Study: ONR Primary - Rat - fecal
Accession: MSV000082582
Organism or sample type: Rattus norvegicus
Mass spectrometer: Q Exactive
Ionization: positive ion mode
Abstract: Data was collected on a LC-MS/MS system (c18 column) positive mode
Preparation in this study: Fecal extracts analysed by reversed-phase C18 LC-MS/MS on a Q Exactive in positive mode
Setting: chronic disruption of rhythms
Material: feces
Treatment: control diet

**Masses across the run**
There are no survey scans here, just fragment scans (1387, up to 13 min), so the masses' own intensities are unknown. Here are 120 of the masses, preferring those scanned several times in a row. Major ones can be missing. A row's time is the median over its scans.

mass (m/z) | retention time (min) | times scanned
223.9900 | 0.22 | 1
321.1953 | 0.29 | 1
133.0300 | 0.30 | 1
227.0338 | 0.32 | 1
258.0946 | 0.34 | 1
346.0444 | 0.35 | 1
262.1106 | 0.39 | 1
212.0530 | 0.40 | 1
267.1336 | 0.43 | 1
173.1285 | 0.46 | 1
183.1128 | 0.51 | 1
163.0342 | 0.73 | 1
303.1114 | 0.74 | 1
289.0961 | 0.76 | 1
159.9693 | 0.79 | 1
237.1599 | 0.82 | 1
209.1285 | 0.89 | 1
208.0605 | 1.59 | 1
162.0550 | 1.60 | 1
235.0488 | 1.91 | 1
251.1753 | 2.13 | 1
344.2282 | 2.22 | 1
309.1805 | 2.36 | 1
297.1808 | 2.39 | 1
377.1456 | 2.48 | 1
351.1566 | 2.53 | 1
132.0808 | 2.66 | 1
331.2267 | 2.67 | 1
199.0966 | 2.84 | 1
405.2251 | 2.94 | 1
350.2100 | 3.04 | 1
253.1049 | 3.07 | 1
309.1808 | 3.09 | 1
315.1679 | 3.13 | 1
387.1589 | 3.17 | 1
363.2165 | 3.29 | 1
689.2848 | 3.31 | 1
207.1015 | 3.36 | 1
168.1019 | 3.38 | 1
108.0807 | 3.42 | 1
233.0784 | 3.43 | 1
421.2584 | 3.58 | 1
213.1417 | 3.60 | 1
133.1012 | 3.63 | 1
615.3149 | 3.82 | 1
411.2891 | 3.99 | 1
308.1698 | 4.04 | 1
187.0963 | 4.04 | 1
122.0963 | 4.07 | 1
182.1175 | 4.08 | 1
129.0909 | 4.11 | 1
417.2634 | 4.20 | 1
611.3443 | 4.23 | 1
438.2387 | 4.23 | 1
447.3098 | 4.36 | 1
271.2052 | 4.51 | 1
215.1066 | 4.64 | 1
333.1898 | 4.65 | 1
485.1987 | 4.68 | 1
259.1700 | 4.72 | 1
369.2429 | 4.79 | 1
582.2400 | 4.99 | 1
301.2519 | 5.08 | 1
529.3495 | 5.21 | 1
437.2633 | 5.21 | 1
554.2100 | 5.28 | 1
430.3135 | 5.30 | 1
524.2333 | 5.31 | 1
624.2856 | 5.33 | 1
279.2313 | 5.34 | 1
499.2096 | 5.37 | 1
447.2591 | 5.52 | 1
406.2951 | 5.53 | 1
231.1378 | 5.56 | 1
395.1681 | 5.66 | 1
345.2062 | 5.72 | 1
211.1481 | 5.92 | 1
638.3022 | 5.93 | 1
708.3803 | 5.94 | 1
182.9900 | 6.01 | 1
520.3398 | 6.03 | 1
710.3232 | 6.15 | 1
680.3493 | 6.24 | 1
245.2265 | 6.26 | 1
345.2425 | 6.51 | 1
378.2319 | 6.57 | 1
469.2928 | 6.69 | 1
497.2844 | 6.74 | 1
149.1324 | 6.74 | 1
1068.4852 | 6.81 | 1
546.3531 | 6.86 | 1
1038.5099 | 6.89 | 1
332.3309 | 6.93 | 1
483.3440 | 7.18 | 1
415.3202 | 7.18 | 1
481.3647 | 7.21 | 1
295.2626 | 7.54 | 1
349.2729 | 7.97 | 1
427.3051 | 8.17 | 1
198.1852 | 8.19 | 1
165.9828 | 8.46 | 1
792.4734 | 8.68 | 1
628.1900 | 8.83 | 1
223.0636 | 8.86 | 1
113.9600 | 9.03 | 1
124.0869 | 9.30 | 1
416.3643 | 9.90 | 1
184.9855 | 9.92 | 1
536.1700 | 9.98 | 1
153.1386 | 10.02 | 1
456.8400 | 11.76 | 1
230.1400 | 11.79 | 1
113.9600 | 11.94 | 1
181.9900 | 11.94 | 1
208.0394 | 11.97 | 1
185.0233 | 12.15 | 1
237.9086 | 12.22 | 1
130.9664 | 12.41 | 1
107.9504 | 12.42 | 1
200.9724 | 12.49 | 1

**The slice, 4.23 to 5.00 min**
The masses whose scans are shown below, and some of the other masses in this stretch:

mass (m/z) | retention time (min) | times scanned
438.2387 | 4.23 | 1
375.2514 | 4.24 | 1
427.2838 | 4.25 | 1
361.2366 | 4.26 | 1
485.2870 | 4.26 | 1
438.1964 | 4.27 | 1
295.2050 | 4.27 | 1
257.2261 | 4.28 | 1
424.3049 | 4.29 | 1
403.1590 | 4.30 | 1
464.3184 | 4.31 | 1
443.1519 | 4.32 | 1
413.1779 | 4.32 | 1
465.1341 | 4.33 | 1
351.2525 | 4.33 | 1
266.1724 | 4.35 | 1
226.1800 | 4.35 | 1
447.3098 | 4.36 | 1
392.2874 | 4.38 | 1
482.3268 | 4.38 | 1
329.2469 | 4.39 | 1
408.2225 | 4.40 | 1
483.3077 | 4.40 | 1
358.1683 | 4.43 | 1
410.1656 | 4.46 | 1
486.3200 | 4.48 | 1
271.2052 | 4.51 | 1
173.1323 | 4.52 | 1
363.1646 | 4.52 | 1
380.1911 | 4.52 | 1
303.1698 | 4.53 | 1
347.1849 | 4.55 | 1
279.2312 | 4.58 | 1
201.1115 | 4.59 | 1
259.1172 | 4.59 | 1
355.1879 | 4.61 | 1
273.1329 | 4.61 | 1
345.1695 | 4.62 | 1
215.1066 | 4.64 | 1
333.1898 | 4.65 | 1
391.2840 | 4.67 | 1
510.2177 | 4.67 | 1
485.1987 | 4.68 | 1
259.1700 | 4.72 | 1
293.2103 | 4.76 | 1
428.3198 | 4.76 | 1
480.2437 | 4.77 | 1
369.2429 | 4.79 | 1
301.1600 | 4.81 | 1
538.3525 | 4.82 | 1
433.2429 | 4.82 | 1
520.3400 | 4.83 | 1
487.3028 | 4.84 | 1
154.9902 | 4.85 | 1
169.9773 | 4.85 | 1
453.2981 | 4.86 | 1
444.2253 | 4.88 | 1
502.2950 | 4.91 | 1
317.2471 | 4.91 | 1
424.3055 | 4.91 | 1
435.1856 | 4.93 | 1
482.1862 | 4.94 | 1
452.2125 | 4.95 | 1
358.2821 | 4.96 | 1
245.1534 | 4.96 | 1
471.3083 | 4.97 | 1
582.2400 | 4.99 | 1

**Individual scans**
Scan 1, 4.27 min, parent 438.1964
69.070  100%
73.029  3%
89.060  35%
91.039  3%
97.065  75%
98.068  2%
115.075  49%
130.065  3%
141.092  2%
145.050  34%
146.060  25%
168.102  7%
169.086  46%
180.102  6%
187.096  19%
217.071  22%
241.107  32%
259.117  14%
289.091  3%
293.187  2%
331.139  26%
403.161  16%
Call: The ion is C18H32NO11+. Class: Carboxylic acids and derivatives.
Peak formulas, by exact mass:
403.161 = C18H27O10+ (loss of H2O + NH3)
331.139 = C15H23O8+
259.117 = C12H19O6+
241.107 = C12H17O5+
217.071 = C9H13O6+
187.096 = C9H15O4+
180.102 = C10H14NO2+
169.086 = C9H13O3+
168.102 = C9H14NO2+
145.050 = C6H9O4+
115.075 = C6H11O2+
97.065 = C6H9O+
89.060 = C4H9O2+
69.070 = C5H9+

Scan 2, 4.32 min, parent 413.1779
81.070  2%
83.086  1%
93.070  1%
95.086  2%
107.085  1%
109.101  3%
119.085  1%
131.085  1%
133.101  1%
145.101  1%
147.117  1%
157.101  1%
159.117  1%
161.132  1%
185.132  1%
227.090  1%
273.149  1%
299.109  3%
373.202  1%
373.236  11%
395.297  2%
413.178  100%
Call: The ion is C18H30NaO9+. Another ion of the same compound would help confirm this.

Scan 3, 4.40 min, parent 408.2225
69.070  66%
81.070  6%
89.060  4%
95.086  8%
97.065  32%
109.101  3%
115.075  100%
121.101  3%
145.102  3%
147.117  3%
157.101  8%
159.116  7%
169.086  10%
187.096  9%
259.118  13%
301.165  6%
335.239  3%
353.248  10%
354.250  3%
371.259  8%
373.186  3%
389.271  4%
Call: Ion C18H34NO9+, likely [M+NH4]+ of C18H30O9; structure open.
Peak formulas, by exact mass:
301.165 = C15H25O6+
259.118 = C12H19O6+
187.096 = C9H15O4+
169.086 = C9H13O3+
159.116 = C12H15+
157.101 = C12H13+
115.075 = C6H11O2+
97.065 = C6H9O+
95.086 = C7H11+
81.070 = C6H9+
69.070 = C5H9+

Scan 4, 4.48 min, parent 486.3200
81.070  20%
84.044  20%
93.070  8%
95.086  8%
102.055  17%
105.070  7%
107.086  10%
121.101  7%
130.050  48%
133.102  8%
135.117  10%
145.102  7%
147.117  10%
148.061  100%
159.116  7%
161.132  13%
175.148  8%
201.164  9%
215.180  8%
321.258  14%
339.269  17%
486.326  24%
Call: The ion is C29H44NO5+. Class: Steroids and steroid derivatives.
Peak formulas, by exact mass:
486.326 = C29H44NO5+ (precursor)
339.269 = C24H35O+
321.258 = C24H33+
215.180 = C16H23+
201.164 = C15H21+
175.148 = C13H19+
161.132 = C12H17+
159.116 = C12H15+
148.061 = C5H10NO4+
147.117 = C11H15+
145.102 = C11H13+
135.117 = C10H15+
133.102 = C10H13+
130.050 = C5H8NO3+
121.101 = C9H13+
107.086 = C8H11+
105.070 = C8H9+
102.055 = C4H8NO2+
95.086 = C7H11+
93.070 = C7H9+
84.044 = C4H6NO+
81.070 = C6H9+

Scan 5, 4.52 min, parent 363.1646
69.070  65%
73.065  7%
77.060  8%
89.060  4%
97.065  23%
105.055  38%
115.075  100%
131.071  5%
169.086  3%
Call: Ion C16H27O9+, likely [M+H]+ of C16H26O9; structure open.
Peak formulas, by exact mass:
131.071 = C6H11O3+
115.075 = C6H11O2+
105.055 = C4H9O3+
97.065 = C6H9O+
89.060 = C4H9O2+
77.060 = C3H9O2+
73.065 = C4H9O+
69.070 = C5H9+

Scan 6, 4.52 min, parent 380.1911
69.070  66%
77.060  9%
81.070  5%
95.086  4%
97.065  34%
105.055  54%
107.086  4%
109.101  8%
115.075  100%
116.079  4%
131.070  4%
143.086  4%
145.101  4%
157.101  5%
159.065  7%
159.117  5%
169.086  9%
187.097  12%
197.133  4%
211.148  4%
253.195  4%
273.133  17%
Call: Elutes with scan 5, and the two masses fit one molecule, C16H26O9, as [M+H]+ there and [M+NH4]+ here. That would make the ion C16H30NO9+.
Peak formulas, by exact mass:
273.133 = C13H21O6+
197.133 = C15H17+
187.097 = C9H15O4+
169.086 = C9H13O3+
159.117 = C12H15+
159.065 = C7H11O4+
157.101 = C12H13+
145.101 = C11H13+
143.086 = C11H11+
131.070 = C6H11O3+
115.075 = C6H11O2+
109.101 = C8H13+
105.055 = C4H9O3+
97.065 = C6H9O+
95.086 = C7H11+
81.070 = C6H9+
77.060 = C3H9O2+
69.070 = C5H9+

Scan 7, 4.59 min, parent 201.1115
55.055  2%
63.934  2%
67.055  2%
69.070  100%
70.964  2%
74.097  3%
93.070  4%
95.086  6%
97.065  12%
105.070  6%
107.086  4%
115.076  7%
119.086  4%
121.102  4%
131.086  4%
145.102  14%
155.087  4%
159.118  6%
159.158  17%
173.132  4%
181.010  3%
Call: Tentative composition C10H17O4+.
Peak formulas, by exact mass:
119.086 = C9H11+
115.076 = C6H11O2+ (loss of C4H6O2)
107.086 = C8H11+ (loss of C2H6O4)
105.070 = C8H9+
97.065 = C6H9O+
95.086 = C7H11+
93.070 = C7H9+
69.070 = C5H9+

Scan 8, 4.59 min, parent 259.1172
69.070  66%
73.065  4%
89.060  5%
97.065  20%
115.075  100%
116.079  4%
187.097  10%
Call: Tentative composition C12H19O6+.
Peak formulas, by exact mass:
187.097 = C9H15O4+ (loss of C3H4O2)
115.075 = C6H11O2+
97.065 = C6H9O+
89.060 = C4H9O2+
73.065 = C4H9O+
69.070 = C5H9+

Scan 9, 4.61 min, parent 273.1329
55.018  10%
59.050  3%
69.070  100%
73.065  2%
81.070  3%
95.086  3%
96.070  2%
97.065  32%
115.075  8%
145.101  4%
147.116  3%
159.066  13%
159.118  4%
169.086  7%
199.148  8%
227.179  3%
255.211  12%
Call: Tentative composition C13H21O6+.
Peak formulas, by exact mass:
169.086 = C9H13O3+
159.066 = C7H11O4+
145.101 = C11H13+
115.075 = C6H11O2+
97.065 = C6H9O+
69.070 = C5H9+
55.018 = C3H3O+

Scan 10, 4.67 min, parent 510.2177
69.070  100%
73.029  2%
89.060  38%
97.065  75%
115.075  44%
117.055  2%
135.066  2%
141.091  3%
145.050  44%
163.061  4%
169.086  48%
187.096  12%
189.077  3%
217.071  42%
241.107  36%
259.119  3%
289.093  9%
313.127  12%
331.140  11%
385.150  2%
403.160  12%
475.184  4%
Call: Ion C21H36NO13+, likely [M+NH4]+ of C21H32O13; structure open. Class: Carboxylic acids and derivatives.
Peak formulas, by exact mass:
403.160 = C18H27O10+
331.140 = C15H23O8+
313.127 = C15H21O7+
289.093 = C12H17O8+
241.107 = C12H17O5+
217.071 = C9H13O6+
187.096 = C9H15O4+
169.086 = C9H13O3+
145.050 = C6H9O4+
115.075 = C6H11O2+
97.065 = C6H9O+
89.060 = C4H9O2+
69.070 = C5H9+

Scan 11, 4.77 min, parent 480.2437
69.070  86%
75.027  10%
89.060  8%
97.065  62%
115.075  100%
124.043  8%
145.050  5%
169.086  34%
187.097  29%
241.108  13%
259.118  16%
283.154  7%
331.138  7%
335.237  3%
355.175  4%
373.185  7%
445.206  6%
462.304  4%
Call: Ion C21H38NO11+, likely [M+NH4]+ of C21H34O11; structure open. Class: Carboxylic acids and derivatives.
Peak formulas, by exact mass:
445.206 = C21H33O10+ (loss of H2O + NH3)
373.185 = C18H29O8+
331.138 = C15H23O8+
283.154 = C15H23O5+
259.118 = C12H19O6+
241.108 = C12H17O5+
187.097 = C9H15O4+
169.086 = C9H13O3+
145.050 = C6H9O4+
115.075 = C6H11O2+
97.065 = C6H9O+
89.060 = C4H9O2+
69.070 = C5H9+

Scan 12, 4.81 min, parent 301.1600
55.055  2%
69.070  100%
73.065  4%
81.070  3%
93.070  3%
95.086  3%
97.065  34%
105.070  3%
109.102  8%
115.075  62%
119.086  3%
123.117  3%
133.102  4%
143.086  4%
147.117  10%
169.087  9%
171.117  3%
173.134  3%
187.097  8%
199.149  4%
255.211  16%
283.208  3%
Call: Fragments with one fitting formula: 169.087 C9H13O3+, 147.117 C11H15+, 115.075 C6H11O2+, 109.102 C8H13+, 97.065 C6H9O+, 69.070 C5H9+.

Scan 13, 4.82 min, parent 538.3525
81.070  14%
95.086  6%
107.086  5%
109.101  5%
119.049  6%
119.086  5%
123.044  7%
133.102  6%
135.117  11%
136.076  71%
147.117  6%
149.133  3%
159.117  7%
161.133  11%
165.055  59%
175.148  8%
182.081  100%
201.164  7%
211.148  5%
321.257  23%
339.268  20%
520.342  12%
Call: The ion is C33H48NO5+. Class: Steroids and steroid derivatives.
Peak formulas, by exact mass:
520.342 = C33H46NO4+ (loss of H2O)
339.268 = C24H35O+
321.257 = C24H33+
211.148 = C16H19+
201.164 = C15H21+
182.081 = C9H12NO3+
175.148 = C13H19+
165.055 = C9H9O3+
161.133 = C12H17+
159.117 = C12H15+
147.117 = C11H15+
136.076 = C8H10NO+
135.117 = C10H15+
133.102 = C10H13+
123.044 = C7H7O2+
119.086 = C9H11+
119.049 = C8H7O+
109.101 = C8H13+
107.086 = C8H11+
95.086 = C7H11+
81.070 = C6H9+

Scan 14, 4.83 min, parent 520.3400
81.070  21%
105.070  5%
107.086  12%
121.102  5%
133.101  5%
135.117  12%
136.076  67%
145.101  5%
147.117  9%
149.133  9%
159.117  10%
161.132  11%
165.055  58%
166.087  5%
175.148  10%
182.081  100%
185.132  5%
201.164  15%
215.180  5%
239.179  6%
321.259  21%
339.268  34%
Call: Ion C33H46NO4+, likely [M+H-2H2O]+ of C33H49NO6; structure open. Class: Steroids and steroid derivatives.
Peak formulas, by exact mass:
339.268 = C24H35O+
321.259 = C24H33+
239.179 = C18H23+
215.180 = C16H23+
201.164 = C15H21+
185.132 = C14H17+
182.081 = C9H12NO3+
175.148 = C13H19+
166.087 = C9H12NO2+
165.055 = C9H9O3+
161.132 = C12H17+
159.117 = C12H15+
149.133 = C11H17+
147.117 = C11H15+
145.101 = C11H13+
136.076 = C8H10NO+
135.117 = C10H15+
133.101 = C10H13+
121.102 = C9H13+
107.086 = C8H11+
105.070 = C8H9+
81.070 = C6H9+
Structure candidates for C33H49NO6 [M+H-2H2O]+, most likely first:
Tyr-HDCA, CC(CCC(=O)NC(Cc1ccc(O)cc1)C(=O)O)C1CCC2C3CC(O)C4CC(O)CCC4(C)C3CCC12C (in silico): 21%
Tyr-CDCA, CC(CCC(=O)NC(Cc1ccc(O)cc1)C(=O)O)C1CCC2C3C(O)CC4CC(O)CCC4(C)C3CCC12C: 6%
not listed: 73%

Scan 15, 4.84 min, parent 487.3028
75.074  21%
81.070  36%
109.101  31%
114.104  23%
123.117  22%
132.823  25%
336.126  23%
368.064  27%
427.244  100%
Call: Fragments with one fitting formula: 123.117 C9H15+, 109.101 C8H13+, 81.070 C6H9+. Candidate ion formulas, none certain: C22H48O9P+, score 0.22.

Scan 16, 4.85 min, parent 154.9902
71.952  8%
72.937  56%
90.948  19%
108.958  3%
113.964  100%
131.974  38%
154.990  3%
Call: Likely inorganic or metal-containing ion.

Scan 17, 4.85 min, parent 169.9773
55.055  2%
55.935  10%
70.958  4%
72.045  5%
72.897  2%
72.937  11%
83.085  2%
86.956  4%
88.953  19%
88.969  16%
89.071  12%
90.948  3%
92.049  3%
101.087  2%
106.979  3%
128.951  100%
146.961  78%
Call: Likely inorganic or metal-containing ion.

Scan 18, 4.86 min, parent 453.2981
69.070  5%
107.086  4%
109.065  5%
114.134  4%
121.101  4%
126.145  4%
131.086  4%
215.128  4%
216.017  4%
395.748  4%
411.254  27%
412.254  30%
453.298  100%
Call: Tentative composition C27H42NaO4+. This scan alone may not settle the call.

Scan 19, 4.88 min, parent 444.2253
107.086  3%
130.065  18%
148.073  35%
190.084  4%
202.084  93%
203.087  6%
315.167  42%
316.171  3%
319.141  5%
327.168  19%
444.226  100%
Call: Tentative composition C25H31N3NaO3+. Class: Indoles and derivatives.
Peak formulas, by exact mass:
444.226 = C25H31N3NaO3+ (precursor)
327.168 = C17H24N2NaO3+
319.141 = C18H20N2NaO2+
315.167 = C16H24N2NaO3+
202.084 = C10H13NNaO2+
190.084 = C9H13NNaO2+
148.073 = C7H11NNaO+
130.065 = C9H8N+

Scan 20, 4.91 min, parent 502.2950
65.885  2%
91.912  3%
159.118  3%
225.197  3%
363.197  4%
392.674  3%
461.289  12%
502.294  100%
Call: The ion is C27H45NNaO4S+. Another ion of the same compound would help confirm this.

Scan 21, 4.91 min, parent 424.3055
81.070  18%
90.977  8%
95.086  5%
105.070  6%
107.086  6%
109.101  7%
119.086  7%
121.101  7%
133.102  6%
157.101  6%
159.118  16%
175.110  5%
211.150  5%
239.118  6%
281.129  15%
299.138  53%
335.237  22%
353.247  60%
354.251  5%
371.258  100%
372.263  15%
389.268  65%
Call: Likely CC(CCC(=O)O)C1CCC2C3C(=O)C(O)C4CC(O)CCC4(C)C3CCC12C or a close isomer (C24H38O5, [M+NH4]+). Class: Steroids and steroid derivatives.
Peak formulas, by exact mass:
389.268 = C24H37O4+ (loss of H2O + NH3)
371.258 = C24H35O3+ (loss of 2 H2O + NH3)
353.247 = C24H33O2+
335.237 = C24H31O+
159.118 = C12H15+
157.101 = C12H13+
133.102 = C10H13+
121.101 = C9H13+
119.086 = C9H11+
109.101 = C8H13+
107.086 = C8H11+
105.070 = C8H9+
95.086 = C7H11+
81.070 = C6H9+
Structure candidates for C24H38O5 [M+NH4]+, most likely first:
CC(CCC(=O)O)C1CCC2C3C(=O)C(O)C4CC(O)CCC4(C)C3CCC12C: 10%
not listed: 90%

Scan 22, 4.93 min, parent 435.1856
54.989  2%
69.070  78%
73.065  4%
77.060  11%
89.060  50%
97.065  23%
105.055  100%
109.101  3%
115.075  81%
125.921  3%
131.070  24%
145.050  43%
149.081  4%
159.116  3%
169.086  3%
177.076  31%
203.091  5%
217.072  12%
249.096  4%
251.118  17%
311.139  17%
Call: The ion is C19H31O11+. Another ion of the same compound would help confirm this.
Peak formulas, by exact mass:
217.072 = C9H13O6+
203.091 = C9H15O5+
177.076 = C7H13O5+
145.050 = C6H9O4+
131.070 = C6H11O3+
115.075 = C6H11O2+
105.055 = C4H9O3+
97.065 = C6H9O+
89.060 = C4H9O2+
77.060 = C3H9O2+
73.065 = C4H9O+
69.070 = C5H9+

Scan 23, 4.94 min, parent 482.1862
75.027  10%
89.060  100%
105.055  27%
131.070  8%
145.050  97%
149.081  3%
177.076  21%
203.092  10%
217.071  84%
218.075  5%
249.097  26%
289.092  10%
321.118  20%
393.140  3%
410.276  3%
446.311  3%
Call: The ion is C19H32NO13+. Class: Carboxylic acids and derivatives.
Peak formulas, by exact mass:
321.118 = C13H21O9+
289.092 = C12H17O8+
249.097 = C10H17O7+
217.071 = C9H13O6+
203.092 = C9H15O5+
177.076 = C7H13O5+
145.050 = C6H9O4+
131.070 = C6H11O3+
105.055 = C4H9O3+
89.060 = C4H9O2+

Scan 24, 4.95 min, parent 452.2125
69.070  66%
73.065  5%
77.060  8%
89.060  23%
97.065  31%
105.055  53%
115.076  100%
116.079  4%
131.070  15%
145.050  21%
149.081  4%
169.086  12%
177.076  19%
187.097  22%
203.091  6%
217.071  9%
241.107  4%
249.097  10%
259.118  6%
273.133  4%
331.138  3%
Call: Ion C19H34NO11+, likely [M+NH4]+ of C19H30O11; structure open. Class: Carboxylic acids and derivatives.
Peak formulas, by exact mass:
259.118 = C12H19O6+
249.097 = C10H17O7+
241.107 = C12H17O5+
217.071 = C9H13O6+
203.091 = C9H15O5+
187.097 = C9H15O4+
177.076 = C7H13O5+
169.086 = C9H13O3+
149.081 = C6H13O4+
145.050 = C6H9O4+
131.070 = C6H11O3+
115.076 = C6H11O2+
105.055 = C4H9O3+
97.065 = C6H9O+
89.060 = C4H9O2+
77.060 = C3H9O2+
73.065 = C4H9O+
69.070 = C5H9+

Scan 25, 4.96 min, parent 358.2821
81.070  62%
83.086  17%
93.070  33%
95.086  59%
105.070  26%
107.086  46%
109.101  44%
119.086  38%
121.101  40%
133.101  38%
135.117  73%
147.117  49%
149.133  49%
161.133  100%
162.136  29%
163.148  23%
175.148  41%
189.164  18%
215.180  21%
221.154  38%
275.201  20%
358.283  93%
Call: Fragments with one fitting formula: 163.148 C12H19+, 161.133 C12H17+, 149.133 C11H17+, 147.117 C11H15+, 135.117 C10H15+, 133.101 C10H13+, 121.101 C9H13+, 119.086 C9H11+, 109.101 C8H13+, 107.086 C8H11+, 105.070 C8H9+, 95.086 C7H11+, 93.070 C7H9+, 83.086 C6H11+, 81.070 C6H9+.

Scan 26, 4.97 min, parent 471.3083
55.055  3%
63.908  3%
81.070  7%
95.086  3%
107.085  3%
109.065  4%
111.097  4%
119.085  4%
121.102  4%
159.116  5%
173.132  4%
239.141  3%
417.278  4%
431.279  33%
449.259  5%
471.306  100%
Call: Neutral losses: 3 H2O to 417.278. Fragments with one fitting formula: 173.132 C13H17+, 121.102 C9H13+, 109.065 C7H9O+, 107.085 C8H11+, 95.086 C7H11+, 81.070 C6H9+, 55.055 C4H7+. Candidate ion formulas, none certain: C22H48O8P+, score 0.32; C29H43O5+, score 0.11.

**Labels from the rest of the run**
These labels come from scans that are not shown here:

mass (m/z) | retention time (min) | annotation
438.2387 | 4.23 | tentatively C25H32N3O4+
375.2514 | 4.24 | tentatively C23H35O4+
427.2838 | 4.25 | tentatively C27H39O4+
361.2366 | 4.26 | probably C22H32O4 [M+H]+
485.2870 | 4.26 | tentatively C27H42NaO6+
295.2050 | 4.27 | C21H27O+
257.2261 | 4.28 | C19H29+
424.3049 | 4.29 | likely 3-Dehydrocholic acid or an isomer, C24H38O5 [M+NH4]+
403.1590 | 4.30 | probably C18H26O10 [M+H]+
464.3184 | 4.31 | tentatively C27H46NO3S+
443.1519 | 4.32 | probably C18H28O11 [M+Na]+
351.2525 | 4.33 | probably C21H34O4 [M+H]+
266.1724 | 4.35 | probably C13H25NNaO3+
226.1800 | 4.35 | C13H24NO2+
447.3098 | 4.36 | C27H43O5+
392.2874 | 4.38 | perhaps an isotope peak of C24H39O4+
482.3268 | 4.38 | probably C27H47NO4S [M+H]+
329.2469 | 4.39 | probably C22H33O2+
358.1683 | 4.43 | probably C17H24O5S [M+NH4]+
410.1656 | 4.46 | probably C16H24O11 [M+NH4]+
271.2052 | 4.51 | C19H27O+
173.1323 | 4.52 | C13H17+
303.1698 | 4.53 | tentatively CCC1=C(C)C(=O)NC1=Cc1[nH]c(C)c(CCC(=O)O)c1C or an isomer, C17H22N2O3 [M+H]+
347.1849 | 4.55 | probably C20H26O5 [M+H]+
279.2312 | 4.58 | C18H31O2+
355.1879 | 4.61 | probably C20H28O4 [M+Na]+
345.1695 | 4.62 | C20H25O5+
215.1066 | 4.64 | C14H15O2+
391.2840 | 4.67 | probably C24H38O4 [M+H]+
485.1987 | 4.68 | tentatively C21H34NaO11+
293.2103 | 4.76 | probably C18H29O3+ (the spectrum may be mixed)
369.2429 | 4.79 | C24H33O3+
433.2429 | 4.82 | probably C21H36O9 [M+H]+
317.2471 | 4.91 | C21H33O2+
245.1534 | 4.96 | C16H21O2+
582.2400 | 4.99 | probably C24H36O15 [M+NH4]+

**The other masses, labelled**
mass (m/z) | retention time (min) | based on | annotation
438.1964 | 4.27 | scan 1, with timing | probably [M+NH4]+ of the molecule that gives 443.1519 (C18H28O11)
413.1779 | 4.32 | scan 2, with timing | probably [M+Na]+ of the molecule that gives 408.2225 (C18H30O9)
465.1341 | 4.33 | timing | probably [M+2Na-H]+ of the molecule that gives 443.1519 (C18H28O11)
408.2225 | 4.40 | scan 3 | probably C18H30O9 [M+NH4]+
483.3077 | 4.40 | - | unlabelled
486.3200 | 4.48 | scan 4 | C29H44NO5+
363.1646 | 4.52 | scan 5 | probably C16H26O9 [M+H]+
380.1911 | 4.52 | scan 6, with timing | probably [M+NH4]+ of the molecule that gives 363.1646 (C16H26O9)
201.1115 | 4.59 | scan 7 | tentatively C10H17O4+
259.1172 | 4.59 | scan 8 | tentatively C12H19O6+
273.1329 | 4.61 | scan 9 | tentatively C13H21O6+
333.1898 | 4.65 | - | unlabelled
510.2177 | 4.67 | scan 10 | probably C21H32O13 [M+NH4]+
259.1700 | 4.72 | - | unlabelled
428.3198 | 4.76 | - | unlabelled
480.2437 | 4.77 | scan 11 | probably C21H34O11 [M+NH4]+
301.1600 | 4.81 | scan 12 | unlabelled
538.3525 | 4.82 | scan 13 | C33H48NO5+
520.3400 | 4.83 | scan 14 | probably C33H49NO6 [M+H-2H2O]+
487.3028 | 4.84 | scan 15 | unlabelled
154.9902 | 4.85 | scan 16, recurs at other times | probably an inorganic or metal-containing ion (perhaps background, or a peak's tail)
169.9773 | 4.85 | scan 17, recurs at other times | probably an inorganic or metal-containing ion (perhaps background, or a peak's tail)
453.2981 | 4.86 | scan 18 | tentatively C27H42NaO4+
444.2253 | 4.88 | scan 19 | tentatively C25H31N3NaO3+
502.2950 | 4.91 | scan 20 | probably C27H45NNaO4S+
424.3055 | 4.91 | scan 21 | likely CC(CCC(=O)O)C1CCC2C3C(=O)C(O)C4CC(O)CCC4(C)C3CCC12C or an isomer, C24H38O5 [M+NH4]+
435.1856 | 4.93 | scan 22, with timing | probably [M+H]+ of the molecule that gives 452.2125 (C19H30O11)
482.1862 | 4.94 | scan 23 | C19H32NO13+
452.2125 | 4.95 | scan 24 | probably C19H30O11 [M+NH4]+
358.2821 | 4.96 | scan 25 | unlabelled
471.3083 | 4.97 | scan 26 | unlabelled

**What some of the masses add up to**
- At 4.32 min, 3 masses probably come from one molecule, C18H28O11: 443.1519 [M+Na]+, 438.1964 [M+NH4]+ and 465.1341 [M+2Na-H]+.
- At 4.40 min, 2 masses probably come from one molecule, C18H30O9: 408.2225 [M+NH4]+ and 413.1779 [M+Na]+.
- At 4.52 min, 2 masses probably come from one molecule, C16H26O9: 363.1646 [M+H]+ and 380.1911 [M+NH4]+.
- At 4.95 min, 2 masses probably come from one molecule, C19H30O11: 452.2125 [M+NH4]+ and 435.1856 [M+H]+.